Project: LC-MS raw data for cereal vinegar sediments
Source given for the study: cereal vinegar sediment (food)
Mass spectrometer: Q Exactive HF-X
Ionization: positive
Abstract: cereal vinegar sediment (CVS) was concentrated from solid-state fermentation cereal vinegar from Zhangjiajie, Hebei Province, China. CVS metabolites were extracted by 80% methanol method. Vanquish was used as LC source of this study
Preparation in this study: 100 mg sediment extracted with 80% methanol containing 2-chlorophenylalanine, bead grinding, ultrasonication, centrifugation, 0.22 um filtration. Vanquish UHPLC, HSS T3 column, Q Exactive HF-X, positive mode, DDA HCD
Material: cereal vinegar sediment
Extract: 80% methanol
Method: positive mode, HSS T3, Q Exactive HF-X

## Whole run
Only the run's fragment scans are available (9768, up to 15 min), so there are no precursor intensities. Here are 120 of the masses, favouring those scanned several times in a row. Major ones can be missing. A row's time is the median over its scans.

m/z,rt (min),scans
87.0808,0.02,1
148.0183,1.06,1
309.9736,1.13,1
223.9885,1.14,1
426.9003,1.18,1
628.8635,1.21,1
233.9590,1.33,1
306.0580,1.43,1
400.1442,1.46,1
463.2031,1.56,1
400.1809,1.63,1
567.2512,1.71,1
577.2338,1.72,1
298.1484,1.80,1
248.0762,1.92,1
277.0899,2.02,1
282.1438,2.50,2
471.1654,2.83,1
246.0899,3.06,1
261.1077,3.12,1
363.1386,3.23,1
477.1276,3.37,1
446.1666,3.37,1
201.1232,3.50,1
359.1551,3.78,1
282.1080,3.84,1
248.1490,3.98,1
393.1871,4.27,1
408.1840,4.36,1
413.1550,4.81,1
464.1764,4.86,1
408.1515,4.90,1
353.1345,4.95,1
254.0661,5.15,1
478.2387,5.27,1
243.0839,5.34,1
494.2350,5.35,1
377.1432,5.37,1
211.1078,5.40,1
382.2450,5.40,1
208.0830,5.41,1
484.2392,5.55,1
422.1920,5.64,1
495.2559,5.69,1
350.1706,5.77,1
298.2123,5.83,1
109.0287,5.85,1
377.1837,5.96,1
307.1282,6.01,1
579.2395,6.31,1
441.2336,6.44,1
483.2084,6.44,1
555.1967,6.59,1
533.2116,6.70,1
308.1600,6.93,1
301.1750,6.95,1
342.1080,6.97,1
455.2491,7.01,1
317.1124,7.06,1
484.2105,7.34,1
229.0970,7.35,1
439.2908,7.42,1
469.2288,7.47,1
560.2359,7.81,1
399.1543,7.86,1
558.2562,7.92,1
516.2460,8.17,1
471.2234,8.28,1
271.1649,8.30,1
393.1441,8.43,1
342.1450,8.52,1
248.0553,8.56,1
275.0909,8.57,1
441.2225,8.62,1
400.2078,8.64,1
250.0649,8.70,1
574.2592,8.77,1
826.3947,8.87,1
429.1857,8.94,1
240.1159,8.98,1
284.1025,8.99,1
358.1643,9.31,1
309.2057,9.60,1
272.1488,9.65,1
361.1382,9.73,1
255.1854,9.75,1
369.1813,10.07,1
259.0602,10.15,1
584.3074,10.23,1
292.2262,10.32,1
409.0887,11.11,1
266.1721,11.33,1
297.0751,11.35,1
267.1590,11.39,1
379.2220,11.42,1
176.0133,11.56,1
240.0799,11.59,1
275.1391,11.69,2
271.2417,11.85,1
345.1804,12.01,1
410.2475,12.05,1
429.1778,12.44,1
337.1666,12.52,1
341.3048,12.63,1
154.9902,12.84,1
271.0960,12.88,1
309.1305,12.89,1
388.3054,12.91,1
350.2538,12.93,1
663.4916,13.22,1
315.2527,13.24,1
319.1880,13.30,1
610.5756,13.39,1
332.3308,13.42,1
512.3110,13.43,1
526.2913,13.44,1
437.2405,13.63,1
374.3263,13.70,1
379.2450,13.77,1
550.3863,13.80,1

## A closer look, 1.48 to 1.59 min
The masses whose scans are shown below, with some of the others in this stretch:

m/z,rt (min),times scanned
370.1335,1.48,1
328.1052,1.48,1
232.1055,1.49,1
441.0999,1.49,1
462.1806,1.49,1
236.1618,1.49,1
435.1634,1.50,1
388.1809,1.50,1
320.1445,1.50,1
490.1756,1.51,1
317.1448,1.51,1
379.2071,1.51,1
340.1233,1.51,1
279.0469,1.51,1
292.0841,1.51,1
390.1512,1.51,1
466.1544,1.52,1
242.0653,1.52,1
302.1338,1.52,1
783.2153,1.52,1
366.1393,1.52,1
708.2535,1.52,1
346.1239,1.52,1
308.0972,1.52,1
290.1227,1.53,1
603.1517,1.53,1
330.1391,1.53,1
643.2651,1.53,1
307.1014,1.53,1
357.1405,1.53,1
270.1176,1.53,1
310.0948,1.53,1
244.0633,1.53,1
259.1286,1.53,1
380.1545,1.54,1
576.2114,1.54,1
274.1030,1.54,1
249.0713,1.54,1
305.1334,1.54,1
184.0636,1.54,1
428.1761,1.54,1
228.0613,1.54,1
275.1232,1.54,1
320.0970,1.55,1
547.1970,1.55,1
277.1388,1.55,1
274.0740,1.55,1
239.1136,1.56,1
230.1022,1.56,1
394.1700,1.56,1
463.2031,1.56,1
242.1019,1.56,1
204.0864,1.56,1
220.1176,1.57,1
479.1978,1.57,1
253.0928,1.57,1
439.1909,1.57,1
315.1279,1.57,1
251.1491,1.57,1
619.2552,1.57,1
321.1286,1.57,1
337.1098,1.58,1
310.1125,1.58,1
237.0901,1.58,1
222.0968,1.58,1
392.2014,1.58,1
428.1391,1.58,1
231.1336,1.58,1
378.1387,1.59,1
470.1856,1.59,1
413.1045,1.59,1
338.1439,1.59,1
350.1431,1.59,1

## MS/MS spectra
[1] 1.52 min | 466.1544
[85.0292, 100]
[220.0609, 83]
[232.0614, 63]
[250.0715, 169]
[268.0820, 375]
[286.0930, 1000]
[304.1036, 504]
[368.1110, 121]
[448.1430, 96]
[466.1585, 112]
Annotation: The ion is C18H28NO13+. Confidence 0.99. Likely class: Organooxygen compounds.
Peak assignments: 85.0292 C4H5O2+; 220.0609 C11H10NO4+; 232.0614 C12H10NO4+; 250.0715 C12H12NO5+; 268.0820 C12H14NO6+ loss of C6H14O7; 286.0930 C12H16NO7+ loss of C6H12O6; 304.1036 C12H18NO8+ loss of C6H10O5; 368.1110 C17H20O9+•; 466.1585 precursor

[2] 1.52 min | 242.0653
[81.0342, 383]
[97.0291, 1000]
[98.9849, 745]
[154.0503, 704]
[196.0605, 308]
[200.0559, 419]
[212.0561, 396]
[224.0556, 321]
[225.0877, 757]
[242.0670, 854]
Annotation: Ion formula probably C10H12NO6+. Confidence 0.58.
Peak assignments: 81.0342 C5H5O+ loss of C5H7NO5; 97.0291 C5H5O2+ loss of C5H7NO4; 154.0503 C7H8NO3+ loss of C3H4O3; 196.0605 C9H10NO4+ loss of CH2O2; 200.0559 C8H10NO5+ loss of C2H2O; 212.0561 C9H10NO5+ loss of CH2O; 224.0556 C10H10NO5+ loss of H2O; 242.0670 precursor

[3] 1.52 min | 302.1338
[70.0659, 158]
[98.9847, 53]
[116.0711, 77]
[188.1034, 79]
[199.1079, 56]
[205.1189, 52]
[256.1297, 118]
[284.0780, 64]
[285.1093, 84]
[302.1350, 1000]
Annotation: Ion formula probably C12H20N3O6+. Confidence 0.56.
Peak assignments: 70.0659 C4H8N+; 116.0711 C5H10NO2+ loss of C7H10N2O4; 188.1034 C7H14N3O3+ loss of C5H6O3; 199.1079 C9H15N2O3+ loss of C3H5NO3; 205.1189 C8H17N2O4+ loss of C4H3NO2; 256.1297 C11H18N3O4+ loss of CH2O2; 285.1093 C12H17N2O6+ loss of NH3; 302.1350 precursor

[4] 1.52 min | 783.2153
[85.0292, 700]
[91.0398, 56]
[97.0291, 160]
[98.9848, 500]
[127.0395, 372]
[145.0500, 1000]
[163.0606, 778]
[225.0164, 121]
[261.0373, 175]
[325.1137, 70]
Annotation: Small ions: 163.0606 C6H11O5+, 145.0500 C6H9O4+, 127.0395 C6H7O3+, 97.0291 C5H5O2+, 91.0398 C3H7O3+, 85.0292 C4H5O2+. Commonly read as 163.0606 (hexose oxonium), though other structures fit. No confident formula. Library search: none.

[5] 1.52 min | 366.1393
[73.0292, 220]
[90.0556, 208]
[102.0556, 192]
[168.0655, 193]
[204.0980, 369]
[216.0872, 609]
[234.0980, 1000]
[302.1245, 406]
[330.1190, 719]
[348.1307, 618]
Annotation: Ion C14H24NO10+, likely [M+H]+ of C14H23NO10; structure open. Confidence 0.83.
Peak assignments: 73.0292 C3H5O2+; 90.0556 C3H8NO2+; 102.0556 C4H8NO2+; 168.0655 C8H10NO3+ loss of C6H14O7; 216.0872 C9H14NO5+ loss of C5H10O5; 234.0980 C9H16NO6+ loss of C5H8O4; 302.1245 C13H20NO7+ loss of CH2O2 + H2O; 330.1190 C14H20NO8+ loss of 2 H2O; 348.1307 C14H22NO9+ loss of H2O

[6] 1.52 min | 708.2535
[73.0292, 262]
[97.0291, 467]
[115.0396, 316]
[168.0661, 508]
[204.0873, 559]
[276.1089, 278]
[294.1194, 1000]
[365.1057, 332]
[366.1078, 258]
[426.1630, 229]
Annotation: Ion formula probably C26H46NO21+. Confidence 0.53.
Peak assignments: 73.0292 C3H5O2+; 97.0291 C5H5O2+; 115.0396 C5H7O3+; 168.0661 C8H10NO3+; 204.0873 C8H14NO5+; 276.1089 C11H18NO7+; 294.1194 C11H20NO8+; 365.1057 C24H15NO3+•; 426.1630 C16H28NO12+

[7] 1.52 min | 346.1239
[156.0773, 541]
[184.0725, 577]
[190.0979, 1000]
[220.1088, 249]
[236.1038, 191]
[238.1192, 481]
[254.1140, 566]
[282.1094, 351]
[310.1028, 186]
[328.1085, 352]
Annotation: Ion C13H20N3O8+; neutral C13H19N3O8, RDBE 6; structure open.
Peak assignments: 156.0773 C6H10N3O2+ loss of C7H10O6; 190.0979 C10H12N3O+ loss of C3H8O7; 220.1088 C11H14N3O2+ loss of C2H6O6; 236.1038 C11H14N3O3+ loss of C2H6O5; 238.1192 C11H16N3O3+ loss of C2H4O5; 254.1140 C11H16N3O4+ loss of C2H4O4; 282.1094 C12H16N3O5+ loss of CH2O2 + H2O

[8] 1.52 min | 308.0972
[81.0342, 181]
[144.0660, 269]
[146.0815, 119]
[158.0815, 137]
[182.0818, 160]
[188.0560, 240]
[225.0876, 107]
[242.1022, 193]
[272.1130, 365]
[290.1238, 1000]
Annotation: Ion formula probably C11H18NO9+. This ion alone may not settle the call.

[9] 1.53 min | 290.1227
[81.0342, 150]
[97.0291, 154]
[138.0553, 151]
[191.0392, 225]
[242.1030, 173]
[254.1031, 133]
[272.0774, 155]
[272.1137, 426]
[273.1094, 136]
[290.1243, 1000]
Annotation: Precursor loses H2O to 272.1137, 2 H2O to 254.1031. Small ions: 138.0553 C7H8NO2+, 97.0291 C5H5O2+, 81.0342 C5H5O+. No confident formula. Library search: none.

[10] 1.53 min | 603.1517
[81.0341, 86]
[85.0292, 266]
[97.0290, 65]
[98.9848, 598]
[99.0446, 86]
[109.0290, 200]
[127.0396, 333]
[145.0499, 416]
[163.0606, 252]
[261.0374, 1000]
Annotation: Small ions: 163.0606 C6H11O5+, 145.0499 C6H9O4+, 127.0396 C6H7O3+, 109.0290 C6H5O2+, 99.0446 C5H7O2+, 97.0290 C5H5O2+, 85.0292 C4H5O2+, 81.0341 C5H5O+. Commonly read as 163.0606 (hexose oxonium), though other structures fit. No confident formula. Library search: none.

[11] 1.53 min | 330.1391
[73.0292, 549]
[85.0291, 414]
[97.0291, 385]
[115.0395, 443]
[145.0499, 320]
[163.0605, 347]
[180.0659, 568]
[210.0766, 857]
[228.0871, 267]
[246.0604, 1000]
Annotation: Small ions: 145.0499 C6H9O4+, 115.0395 C5H7O3+, 97.0291 C5H5O2+, 85.0291 C4H5O2+, 73.0292 C3H5O2+. No confident formula. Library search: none.

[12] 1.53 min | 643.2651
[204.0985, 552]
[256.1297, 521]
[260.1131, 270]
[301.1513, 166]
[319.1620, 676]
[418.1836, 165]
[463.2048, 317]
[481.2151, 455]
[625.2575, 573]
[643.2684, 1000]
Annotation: Level 4: C33H38F3N4O4P | [M+H]+.
Peak assignments: 625.2575 C33H37F3N4O3P+ loss of H2O; 643.2684 precursor

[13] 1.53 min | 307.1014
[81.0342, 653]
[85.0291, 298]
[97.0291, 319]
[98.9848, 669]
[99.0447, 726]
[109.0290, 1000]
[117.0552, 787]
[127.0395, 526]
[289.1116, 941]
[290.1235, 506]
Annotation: Precursor loses C6H12O6 to 127.0395. Small ions: 127.0395 C6H7O3+, 117.0552 C5H9O3+, 109.0290 C6H5O2+, 99.0447 C5H7O2+, 97.0291 C5H5O2+, 85.0291 C4H5O2+, 81.0342 C5H5O+. No confident formula. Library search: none.

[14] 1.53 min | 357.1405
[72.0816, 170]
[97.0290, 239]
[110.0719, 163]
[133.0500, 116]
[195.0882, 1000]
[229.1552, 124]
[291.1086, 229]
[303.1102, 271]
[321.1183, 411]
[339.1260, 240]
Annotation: Ion formula probably C14H21N4O7+. Confidence 0.56.
Peak assignments: 72.0816 C4H10N+; 97.0290 C5H5O2+; 110.0719 C5H8N3+; 133.0500 C5H9O4+; 195.0882 C8H11N4O2+ loss of C6H10O5; 229.1552 C11H21N2O3+ loss of C3N2O4; 303.1102 C14H15N4O4+ loss of 3 H2O

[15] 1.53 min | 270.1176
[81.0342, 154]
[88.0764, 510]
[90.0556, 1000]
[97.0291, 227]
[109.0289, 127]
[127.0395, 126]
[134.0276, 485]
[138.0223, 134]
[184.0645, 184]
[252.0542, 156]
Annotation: Precursor loses C6H12O6 to 90.0556. Small ions: 127.0395 C6H7O3+, 109.0289 C6H5O2+, 97.0291 C5H5O2+, 90.0556 C3H8NO2+, 88.0764 C4H10NO+, 81.0342 C5H5O+. No confident formula. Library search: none.

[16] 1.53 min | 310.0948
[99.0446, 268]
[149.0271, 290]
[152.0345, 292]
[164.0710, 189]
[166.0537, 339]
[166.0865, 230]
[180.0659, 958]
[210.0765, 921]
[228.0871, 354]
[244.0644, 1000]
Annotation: Ion formula probably C11H20NO7S+. This ion alone may not settle the call. Confidence 0.86.
Peak assignments: 99.0446 C5H7O2+; 149.0271 C5H9O3S+ loss of C6H11NO4; 152.0345 C7H6NO3+; 164.0710 C9H10NO2+; 166.0537 C5H12NO3S+ loss of C6H8O4; 166.0865 C9H12NO2+; 180.0659 C9H10NO3+; 210.0765 C10H12NO4+; 228.0871 C10H14NO5+; 244.0644 C10H14NO4S+

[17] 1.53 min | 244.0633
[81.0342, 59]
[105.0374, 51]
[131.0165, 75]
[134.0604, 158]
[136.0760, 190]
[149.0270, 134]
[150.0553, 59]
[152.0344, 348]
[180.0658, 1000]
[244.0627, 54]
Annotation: Ion C10H14NO4S+, likely [M+H]+ of C10H13NO4S; structure open. Confidence 0.86.
Peak assignments: 81.0342 C5H5O+ loss of C5H9NO3S; 105.0374 C4H9OS+ loss of C6H5NO3; 131.0165 C5H7O2S+ loss of C5H7NO2; 134.0604 C8H8NO+ loss of C2H6O3S; 136.0760 C8H10NO+ loss of C2H4O3S; 149.0270 C5H9O3S+ loss of C5H5NO; 150.0553 C8H8NO2+ loss of C2H6O2S; 152.0344 C7H6NO3+ loss of C3H8OS; 180.0658 C9H10NO3+ loss of CH4OS; 244.0627 precursor

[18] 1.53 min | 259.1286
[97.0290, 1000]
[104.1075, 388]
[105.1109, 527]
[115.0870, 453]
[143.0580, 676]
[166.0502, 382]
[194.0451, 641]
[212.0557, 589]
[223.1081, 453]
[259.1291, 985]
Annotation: The ion is C11H19N2O5+. Confidence 0.97.
Peak assignments: 97.0290 C5H5O2+ loss of C6H14N2O3; 104.1075 C5H14NO+ loss of C6H5NO4; 115.0870 C5H11N2O+ loss of C6H8O4; 166.0502 C8H8NO3+; 223.1081 C11H15N2O3+ loss of 2 H2O; 259.1291 precursor

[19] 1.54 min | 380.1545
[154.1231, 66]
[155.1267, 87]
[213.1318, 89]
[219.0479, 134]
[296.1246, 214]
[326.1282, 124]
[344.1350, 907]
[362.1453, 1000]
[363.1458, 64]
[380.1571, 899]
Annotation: Precursor loses H2O to 362.1453, 2 H2O to 344.1350. Small ions: 154.1231 C9H16NO+. No confident formula. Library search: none.

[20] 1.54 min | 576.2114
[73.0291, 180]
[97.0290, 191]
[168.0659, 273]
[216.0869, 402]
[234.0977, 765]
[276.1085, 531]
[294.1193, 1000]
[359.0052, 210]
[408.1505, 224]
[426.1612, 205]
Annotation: Ion C21H38NO17+, likely [M+H]+ of C21H37NO17; structure open. Confidence 0.86.
Peak assignments: 73.0291 C3H5O2+; 97.0290 C5H5O2+; 168.0659 C8H10NO3+; 216.0869 C9H14NO5+; 234.0977 C9H16NO6+; 276.1085 C11H18NO7+; 294.1193 C11H20NO8+; 408.1505 C16H26NO11+ loss of C5H12O6; 426.1612 C16H28NO12+ loss of C5H10O5

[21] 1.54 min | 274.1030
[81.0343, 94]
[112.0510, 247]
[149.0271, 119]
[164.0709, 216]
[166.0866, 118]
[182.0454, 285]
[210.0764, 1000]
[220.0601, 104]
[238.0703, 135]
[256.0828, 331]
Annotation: Precursor loses C6H10O5 to 112.0510. Small ions: 112.0510 C4H6N3O+, 81.0343 C5H5O+. No confident formula. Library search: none.

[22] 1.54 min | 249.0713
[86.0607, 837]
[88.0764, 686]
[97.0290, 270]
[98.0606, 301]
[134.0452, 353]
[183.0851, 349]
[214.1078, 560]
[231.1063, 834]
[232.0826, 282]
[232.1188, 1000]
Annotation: Small ions: 98.0606 C5H8NO+, 97.0290 C5H5O2+, 88.0764 C4H10NO+, 86.0607 C4H8NO+. No confident formula. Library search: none.

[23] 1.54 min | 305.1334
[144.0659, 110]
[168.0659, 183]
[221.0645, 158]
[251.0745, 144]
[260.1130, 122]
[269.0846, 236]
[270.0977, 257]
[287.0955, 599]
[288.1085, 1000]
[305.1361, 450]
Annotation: Ion formula probably C12H21N2O7+. A better scan would help confirm this. Confidence 0.68.
Peak assignments: 144.0659 C6H10NO3+ loss of C6H11NO4; 168.0659 C8H10NO3+ loss of C4H11NO4; 260.1130 C11H18NO6+ loss of CH3NO; 270.0977 C12H16NO6+ loss of H2O + NH3; 288.1085 C12H18NO7+ loss of NH3; 305.1361 precursor

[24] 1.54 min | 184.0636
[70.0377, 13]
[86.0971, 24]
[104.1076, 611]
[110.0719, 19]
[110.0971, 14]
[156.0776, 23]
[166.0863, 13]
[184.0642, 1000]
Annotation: Likely choline sulfate, C[N+](C)(C)CCOS(=O)(=O)[O-] (C5H13NO4S, [M+H]+). Confidence 0.80. Likely class: Organic sulfuric acids and derivatives.
Peak assignments: 104.1076 C5H14NO+ choline; 184.0642 precursor
Possible structures for C5H13NO4S [M+H]+ (probability): choline sulfate, C[N+](C)(C)CCOS(=O)(=O)[O-] 0.80; none of these 0.20

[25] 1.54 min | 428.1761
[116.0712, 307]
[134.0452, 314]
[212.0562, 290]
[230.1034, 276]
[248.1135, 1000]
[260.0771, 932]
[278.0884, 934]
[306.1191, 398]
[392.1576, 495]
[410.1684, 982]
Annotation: Ion C16H30NO12+, likely [M+H]+ of C16H29NO12; structure open. Confidence 0.93.
Peak assignments: 116.0712 C5H10NO2+; 134.0452 C4H8NO4+; 212.0562 C9H10NO5+; 230.1034 C10H16NO5+ loss of C6H14O7; 248.1135 C10H18NO6+ loss of C6H12O6; 278.0884 C10H16NO8+ loss of C6H14O4; 306.1191 C12H20NO8+ loss of C4H10O4; 392.1576 C16H26NO10+ loss of 2 H2O; 410.1684 C16H28NO11+ loss of H2O

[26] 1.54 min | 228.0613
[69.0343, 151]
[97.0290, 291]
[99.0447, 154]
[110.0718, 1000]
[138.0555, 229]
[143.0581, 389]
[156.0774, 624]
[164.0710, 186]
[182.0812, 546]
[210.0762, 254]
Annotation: Small ions: 156.0774 C6H10N3O2+, 110.0718 C5H8N3+, 99.0447 C5H7O2+, 97.0290 C5H5O2+, 69.0343 C4H5O+. Commonly read as 110.0718 (histidine immonium), though other structures fit. No confident formula. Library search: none.

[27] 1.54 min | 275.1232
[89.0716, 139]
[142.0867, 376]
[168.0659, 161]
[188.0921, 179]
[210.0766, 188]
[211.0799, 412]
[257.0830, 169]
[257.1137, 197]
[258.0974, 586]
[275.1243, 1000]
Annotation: The ion is C11H19N2O6+. Confidence 0.96.
Peak assignments: 89.0716 C3H9N2O+ loss of C8H10O5; 142.0867 C7H12NO2+ loss of C4H7NO4; 168.0659 C8H10NO3+ loss of C3H9NO3; 188.0921 C8H14NO4+ loss of C3H5NO2; 210.0766 C10H12NO4+; 257.1137 C11H17N2O5+ loss of H2O; 258.0974 C11H16NO6+ loss of NH3; 275.1243 precursor

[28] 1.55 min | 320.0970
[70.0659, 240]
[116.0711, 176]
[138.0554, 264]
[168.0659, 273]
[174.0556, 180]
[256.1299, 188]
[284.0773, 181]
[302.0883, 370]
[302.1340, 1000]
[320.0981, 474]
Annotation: Precursor loses H2O to 302.0883, 2 H2O to 284.0773. Small ions: 168.0659 C8H10NO3+, 138.0554 C7H8NO2+, 116.0711 C5H10NO2+, 70.0659 C4H8N+. Commonly read as 70.0659 (proline immonium), though other structures fit. No confident formula. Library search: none.

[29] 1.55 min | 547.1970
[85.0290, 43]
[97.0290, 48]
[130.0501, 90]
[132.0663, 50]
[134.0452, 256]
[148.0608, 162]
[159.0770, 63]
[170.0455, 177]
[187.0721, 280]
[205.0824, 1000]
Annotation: Ion formula probably C19H35N2O16+. This ion alone may not settle the call. Confidence 0.68.
Peak assignments: 85.0290 C4H5O2+; 97.0290 C5H5O2+; 130.0501 C5H8NO3+; 132.0663 C5H10NO3+; 134.0452 C4H8NO4+; 148.0608 C5H10NO4+; 159.0770 C6H11N2O3+; 170.0455 C7H8NO4+; 187.0721 C7H11N2O4+; 205.0824 C7H13N2O5+

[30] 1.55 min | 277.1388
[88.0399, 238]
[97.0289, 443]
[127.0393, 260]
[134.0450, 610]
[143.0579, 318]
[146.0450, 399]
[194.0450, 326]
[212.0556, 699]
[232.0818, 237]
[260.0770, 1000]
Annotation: Ion formula probably C11H21N2O6+. This ion alone may not settle the call. Confidence 0.82.
Peak assignments: 88.0399 C3H6NO2+ loss of C8H15NO4; 97.0289 C5H5O2+ loss of C6H16N2O4; 127.0393 C6H7O3+ loss of C5H14N2O3; 134.0450 C4H8NO4+ loss of C7H13NO2; 146.0450 C5H8NO4+ loss of C6H13NO2; 232.0818 C9H14NO6+ loss of C2H7N

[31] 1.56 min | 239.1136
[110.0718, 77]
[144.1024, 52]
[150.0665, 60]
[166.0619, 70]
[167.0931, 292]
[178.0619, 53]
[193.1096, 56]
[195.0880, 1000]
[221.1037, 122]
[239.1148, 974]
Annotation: Ion C10H15N4O3+, likely [M+H]+ of C10H14N4O3; structure open. Confidence 0.88. Likely class: Carboxylic acids and derivatives.
Peak assignments: 110.0718 C5H8N3+ loss of C5H7NO3; 144.1024 C7H14NO2+ loss of C3HN3O; 150.0665 C7H8N3O+ loss of C3H7NO2; 166.0619 C7H8N3O2+ loss of C3H7NO; 167.0931 C7H11N4O+ loss of C3H4O2; 178.0619 C8H8N3O2+ loss of C2H7NO; 193.1096 C9H13N4O+ loss of CH2O2; 195.0880 C8H11N4O2+ loss of C2H4O; 221.1037 C10H13N4O2+ loss of H2O; 239.1148 precursor
Possible structures for C10H14N4O3 [M+H]+ (probability): CC(O)C1NC(=O)C(Cc2cnc[nH]2)NC1=O (in silico) 0.16; none of these 0.84

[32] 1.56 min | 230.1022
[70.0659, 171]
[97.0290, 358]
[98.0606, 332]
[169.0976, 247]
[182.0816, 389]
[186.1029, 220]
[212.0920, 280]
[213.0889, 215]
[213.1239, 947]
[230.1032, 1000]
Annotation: Ion formula probably C10H16NO5+. Confidence 0.72.
Peak assignments: 70.0659 C4H8N+ loss of C6H8O5; 97.0290 C5H5O2+ loss of C5H11NO3; 98.0606 C5H8NO+ loss of C5H8O4; 182.0816 C9H12NO3+ loss of CH4O2; 212.0920 C10H14NO4+ loss of H2O; 230.1032 precursor

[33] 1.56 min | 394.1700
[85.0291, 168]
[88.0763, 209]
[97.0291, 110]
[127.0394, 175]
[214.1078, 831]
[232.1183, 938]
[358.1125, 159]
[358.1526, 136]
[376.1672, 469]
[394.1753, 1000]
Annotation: Precursor loses C6H10O5 to 232.1183, C6H12O6 to 214.1078. Small ions: 127.0394 C6H7O3+, 97.0291 C5H5O2+, 88.0763 C4H10NO+, 85.0291 C4H5O2+. No confident formula. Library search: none.

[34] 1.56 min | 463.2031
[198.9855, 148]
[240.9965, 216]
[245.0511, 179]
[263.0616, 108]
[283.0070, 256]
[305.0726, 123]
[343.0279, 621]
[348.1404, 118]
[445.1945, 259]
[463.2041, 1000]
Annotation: Precursor loses H2O to 445.1945. No confident formula. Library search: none.

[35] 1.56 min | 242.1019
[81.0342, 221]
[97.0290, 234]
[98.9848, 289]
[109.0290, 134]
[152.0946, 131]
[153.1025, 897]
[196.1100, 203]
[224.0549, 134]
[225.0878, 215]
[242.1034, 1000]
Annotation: Ion formula probably C11H16NO5+. This ion alone may not settle the call.

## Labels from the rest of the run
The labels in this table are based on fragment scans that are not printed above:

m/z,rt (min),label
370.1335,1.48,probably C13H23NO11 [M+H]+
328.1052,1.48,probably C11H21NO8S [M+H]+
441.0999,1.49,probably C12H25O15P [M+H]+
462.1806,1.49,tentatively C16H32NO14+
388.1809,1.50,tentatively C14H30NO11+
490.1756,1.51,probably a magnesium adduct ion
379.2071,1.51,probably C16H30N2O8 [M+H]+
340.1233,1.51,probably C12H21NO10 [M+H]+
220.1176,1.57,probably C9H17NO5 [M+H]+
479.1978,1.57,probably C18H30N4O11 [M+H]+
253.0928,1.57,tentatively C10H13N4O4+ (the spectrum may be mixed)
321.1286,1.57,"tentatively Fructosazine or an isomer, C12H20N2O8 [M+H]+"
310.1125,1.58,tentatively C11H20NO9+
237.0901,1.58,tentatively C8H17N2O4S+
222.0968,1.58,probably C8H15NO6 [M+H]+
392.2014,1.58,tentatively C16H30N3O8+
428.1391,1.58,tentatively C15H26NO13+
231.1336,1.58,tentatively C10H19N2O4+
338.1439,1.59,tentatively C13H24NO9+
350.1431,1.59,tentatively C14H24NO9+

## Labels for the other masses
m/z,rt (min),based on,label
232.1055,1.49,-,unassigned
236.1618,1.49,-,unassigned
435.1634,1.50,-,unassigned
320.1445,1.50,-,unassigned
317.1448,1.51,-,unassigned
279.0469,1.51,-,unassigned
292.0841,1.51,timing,probably [M+H-2H2O]+ of the molecule that gives 328.1052 (C11H21NO8S)
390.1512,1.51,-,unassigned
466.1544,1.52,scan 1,C18H28NO13+
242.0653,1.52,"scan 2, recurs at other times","tentatively C10H12NO6+ (perhaps background, or a peak's tail)"
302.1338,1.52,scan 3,tentatively C12H20N3O6+
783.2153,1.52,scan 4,unassigned
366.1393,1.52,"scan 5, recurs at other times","probably C14H23NO10 [M+H]+ (perhaps background, or a peak's tail)"
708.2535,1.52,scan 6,tentatively C26H46NO21+
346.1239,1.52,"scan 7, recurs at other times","C13H20N3O8+ (perhaps background, or a peak's tail)"
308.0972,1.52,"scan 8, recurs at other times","tentatively C11H18NO9+ (perhaps background, or a peak's tail)"
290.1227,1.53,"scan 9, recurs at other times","unassigned (perhaps background, or a peak's tail)"
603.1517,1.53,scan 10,unassigned
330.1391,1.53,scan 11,unassigned
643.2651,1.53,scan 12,probably C33H38F3N4O4P [M+H]+
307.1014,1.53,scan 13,unassigned
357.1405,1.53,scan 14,tentatively C14H21N4O7+
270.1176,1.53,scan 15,unassigned
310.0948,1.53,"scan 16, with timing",probably [M+H-H2O]+ of the molecule that gives 328.1052 (C11H21NO8S)
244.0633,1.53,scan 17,probably C10H13NO4S [M+H]+
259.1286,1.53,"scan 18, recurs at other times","C11H19N2O5+ (perhaps background, or a peak's tail)"
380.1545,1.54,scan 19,unassigned
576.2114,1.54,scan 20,probably C21H37NO17 [M+H]+
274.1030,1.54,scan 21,unassigned
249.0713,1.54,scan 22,unassigned
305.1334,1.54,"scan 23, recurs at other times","tentatively C12H21N2O7+ (perhaps background, or a peak's tail)"
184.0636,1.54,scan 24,"likely choline sulfate, C5H13NO4S [M+H]+"
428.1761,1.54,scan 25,probably C16H29NO12 [M+H]+
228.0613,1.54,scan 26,unassigned
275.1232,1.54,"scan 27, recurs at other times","C11H19N2O6+ (perhaps background, or a peak's tail)"
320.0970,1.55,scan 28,unassigned
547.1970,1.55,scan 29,tentatively C19H35N2O16+
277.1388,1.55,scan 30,tentatively C11H21N2O6+
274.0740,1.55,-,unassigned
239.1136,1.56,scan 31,probably C10H14N4O3 [M+H]+
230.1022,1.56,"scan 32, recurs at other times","tentatively C10H16NO5+ (perhaps background, or a peak's tail)"
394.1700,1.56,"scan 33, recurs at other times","unassigned (perhaps background, or a peak's tail)"
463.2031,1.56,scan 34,unassigned
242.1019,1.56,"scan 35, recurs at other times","tentatively C11H16NO5+ (perhaps background, or a peak's tail)"
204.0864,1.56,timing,probably [M+H-H2O]+ of the molecule that gives 222.0968 (C8H15NO6)
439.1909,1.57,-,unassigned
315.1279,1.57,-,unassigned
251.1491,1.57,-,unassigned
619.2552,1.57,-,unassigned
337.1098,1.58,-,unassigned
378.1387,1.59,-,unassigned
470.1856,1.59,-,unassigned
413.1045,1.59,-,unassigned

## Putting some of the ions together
- At 1.48 min, 3 masses probably come from one molecule, C11H21NO8S: 328.1052 [M+H]+, 310.0948 [M+H-H2O]+ and 292.0841 [M+H-2H2O]+.
- At 1.58 min, 2 masses probably come from one molecule, C8H15NO6: 222.0968 [M+H]+ and 204.0864 [M+H-H2O]+.